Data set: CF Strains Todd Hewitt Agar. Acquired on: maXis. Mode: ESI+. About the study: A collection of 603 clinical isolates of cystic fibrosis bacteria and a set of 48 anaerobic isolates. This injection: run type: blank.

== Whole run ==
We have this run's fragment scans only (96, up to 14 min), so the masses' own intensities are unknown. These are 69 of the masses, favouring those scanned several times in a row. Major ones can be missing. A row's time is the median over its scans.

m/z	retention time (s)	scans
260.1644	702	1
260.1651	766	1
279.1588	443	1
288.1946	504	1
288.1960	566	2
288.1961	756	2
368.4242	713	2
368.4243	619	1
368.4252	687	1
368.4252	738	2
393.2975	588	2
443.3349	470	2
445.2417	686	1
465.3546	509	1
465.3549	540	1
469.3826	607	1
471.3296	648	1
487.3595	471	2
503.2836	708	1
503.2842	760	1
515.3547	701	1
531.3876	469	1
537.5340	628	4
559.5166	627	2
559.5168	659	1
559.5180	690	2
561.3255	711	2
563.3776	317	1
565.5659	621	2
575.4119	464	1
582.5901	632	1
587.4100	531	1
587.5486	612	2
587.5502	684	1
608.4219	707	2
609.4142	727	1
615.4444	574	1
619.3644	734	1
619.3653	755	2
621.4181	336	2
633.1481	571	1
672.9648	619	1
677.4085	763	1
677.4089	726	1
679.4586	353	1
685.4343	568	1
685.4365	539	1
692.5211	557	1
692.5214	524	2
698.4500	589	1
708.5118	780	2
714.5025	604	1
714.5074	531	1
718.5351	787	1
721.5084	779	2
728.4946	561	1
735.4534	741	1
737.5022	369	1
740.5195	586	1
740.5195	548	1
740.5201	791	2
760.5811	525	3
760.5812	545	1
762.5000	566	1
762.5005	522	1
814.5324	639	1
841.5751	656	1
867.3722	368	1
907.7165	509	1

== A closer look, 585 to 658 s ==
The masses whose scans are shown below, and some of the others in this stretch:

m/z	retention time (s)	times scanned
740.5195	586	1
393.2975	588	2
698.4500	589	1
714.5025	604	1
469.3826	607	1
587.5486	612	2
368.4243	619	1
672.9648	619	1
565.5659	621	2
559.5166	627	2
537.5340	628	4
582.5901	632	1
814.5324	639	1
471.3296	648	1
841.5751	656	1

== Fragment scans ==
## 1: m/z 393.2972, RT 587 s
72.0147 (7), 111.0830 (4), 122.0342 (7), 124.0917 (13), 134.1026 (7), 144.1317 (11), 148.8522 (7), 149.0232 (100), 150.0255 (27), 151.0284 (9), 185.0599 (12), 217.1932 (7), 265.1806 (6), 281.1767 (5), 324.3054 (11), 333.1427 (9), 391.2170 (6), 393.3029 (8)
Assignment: Composition C22H42NaO4+; not identified further. This scan alone may not settle the call.

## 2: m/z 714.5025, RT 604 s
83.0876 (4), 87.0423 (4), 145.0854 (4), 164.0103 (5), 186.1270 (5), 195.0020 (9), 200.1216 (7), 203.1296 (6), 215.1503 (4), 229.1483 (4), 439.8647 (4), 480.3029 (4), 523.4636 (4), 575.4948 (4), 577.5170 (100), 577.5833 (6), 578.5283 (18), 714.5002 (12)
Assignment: Best ion formula, uncertain: C39H73NO8P+. This scan alone may not settle the call.
Peak formulas, by exact mass:
714.5002 = C39H73NO8P+ precursor
577.5170 = C37H69O4+ (loss of C2H4NO4P)
480.3029 = C23H47NO7P+
186.1270 = C13H16N+
164.0103 = C4H7NO4P+
145.0854 = C7H13O3+

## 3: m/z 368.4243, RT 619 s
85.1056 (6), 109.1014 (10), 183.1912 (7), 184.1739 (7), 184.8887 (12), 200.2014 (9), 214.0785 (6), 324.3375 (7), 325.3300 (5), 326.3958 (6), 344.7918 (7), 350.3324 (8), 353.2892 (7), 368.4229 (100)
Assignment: Best ion formula, uncertain: C25H54N+. This scan alone may not settle the call.

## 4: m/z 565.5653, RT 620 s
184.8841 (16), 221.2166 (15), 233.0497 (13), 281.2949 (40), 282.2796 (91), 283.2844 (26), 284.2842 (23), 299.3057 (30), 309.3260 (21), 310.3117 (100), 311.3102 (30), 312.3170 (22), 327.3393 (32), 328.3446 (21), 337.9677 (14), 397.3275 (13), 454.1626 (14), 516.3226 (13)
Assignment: Best ion formula, uncertain: C36H73N2O2+.

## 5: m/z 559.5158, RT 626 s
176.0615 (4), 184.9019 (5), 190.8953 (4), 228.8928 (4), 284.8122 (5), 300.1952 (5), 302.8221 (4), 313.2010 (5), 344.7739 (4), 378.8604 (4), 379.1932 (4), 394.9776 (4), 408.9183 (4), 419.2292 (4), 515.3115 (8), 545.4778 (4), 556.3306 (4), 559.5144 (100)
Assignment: Best ion formula, uncertain: C34H68N2NaO2+. This ion alone may not settle the call.

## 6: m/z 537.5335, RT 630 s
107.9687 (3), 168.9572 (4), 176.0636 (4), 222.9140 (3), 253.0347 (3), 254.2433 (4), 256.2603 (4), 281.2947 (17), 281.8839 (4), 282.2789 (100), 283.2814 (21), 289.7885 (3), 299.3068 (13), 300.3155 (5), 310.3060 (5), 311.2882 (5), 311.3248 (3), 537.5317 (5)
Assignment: Ion C34H69N2O2+, likely [M+H]+ of C34H68N2O2; structure open. This scan alone may not settle the call.
Peak formulas, by exact mass:
537.5317 = C34H69N2O2+ precursor
299.3068 = C18H39N2O+
282.2789 = C18H36NO+
281.2947 = C18H37N2+
Structure candidates for C34H68N2O2 [M+H]+, most likely first:
N-[2-(hexadecanoylamino)ethyl]hexadecanamide, CCCCCCCCCCCCCCCC(=O)NCCNC(=O)CCCCCCCCCCCCCCC (0.27)
2-hexyl-N-[2-(2-hexyldecanoylamino)ethyl]decanamide, CCCCCCCCC(CCCCCC)C(=O)NCCNC(=O)C(CCCCCC)CCCCCCCC (0.03)
other (0.70)

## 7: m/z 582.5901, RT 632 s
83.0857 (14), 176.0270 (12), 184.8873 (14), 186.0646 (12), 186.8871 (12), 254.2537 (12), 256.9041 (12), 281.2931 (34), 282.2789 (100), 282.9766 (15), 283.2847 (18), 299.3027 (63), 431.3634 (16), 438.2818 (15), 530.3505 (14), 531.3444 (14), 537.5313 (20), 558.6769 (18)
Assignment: Best ion formula, uncertain: C36H76N3O2+. This ion alone may not settle the call.

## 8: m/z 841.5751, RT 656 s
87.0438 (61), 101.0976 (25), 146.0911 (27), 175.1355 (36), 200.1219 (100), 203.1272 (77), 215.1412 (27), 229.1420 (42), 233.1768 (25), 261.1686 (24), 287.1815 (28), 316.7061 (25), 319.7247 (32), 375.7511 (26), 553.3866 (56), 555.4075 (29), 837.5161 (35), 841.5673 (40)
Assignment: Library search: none. Formula: undetermined. Small ions: 146.0911 C5H12N3O2+, 87.0438 C4H7O2+.

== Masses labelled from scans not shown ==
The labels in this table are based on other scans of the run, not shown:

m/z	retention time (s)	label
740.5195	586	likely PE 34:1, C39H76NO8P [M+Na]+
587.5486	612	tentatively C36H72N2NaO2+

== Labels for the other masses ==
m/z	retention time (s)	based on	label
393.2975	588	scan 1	probably C22H42NaO4+
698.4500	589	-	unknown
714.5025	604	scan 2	tentatively C39H73NO8P+
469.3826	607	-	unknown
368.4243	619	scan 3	tentatively C25H54N+
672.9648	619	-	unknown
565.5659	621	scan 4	tentatively C36H73N2O2+
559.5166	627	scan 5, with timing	probably [M+Na]+ of the molecule that gives 537.5340 (C34H68N2O2)
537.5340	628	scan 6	probably C34H68N2O2 [M+H]+
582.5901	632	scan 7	tentatively C36H76N3O2+
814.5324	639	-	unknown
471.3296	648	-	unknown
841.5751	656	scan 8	unknown

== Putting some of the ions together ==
- At 628 s, 2 masses probably come from one molecule, C34H68N2O2: 537.5340 [M+H]+ and 559.5166 [M+Na]+.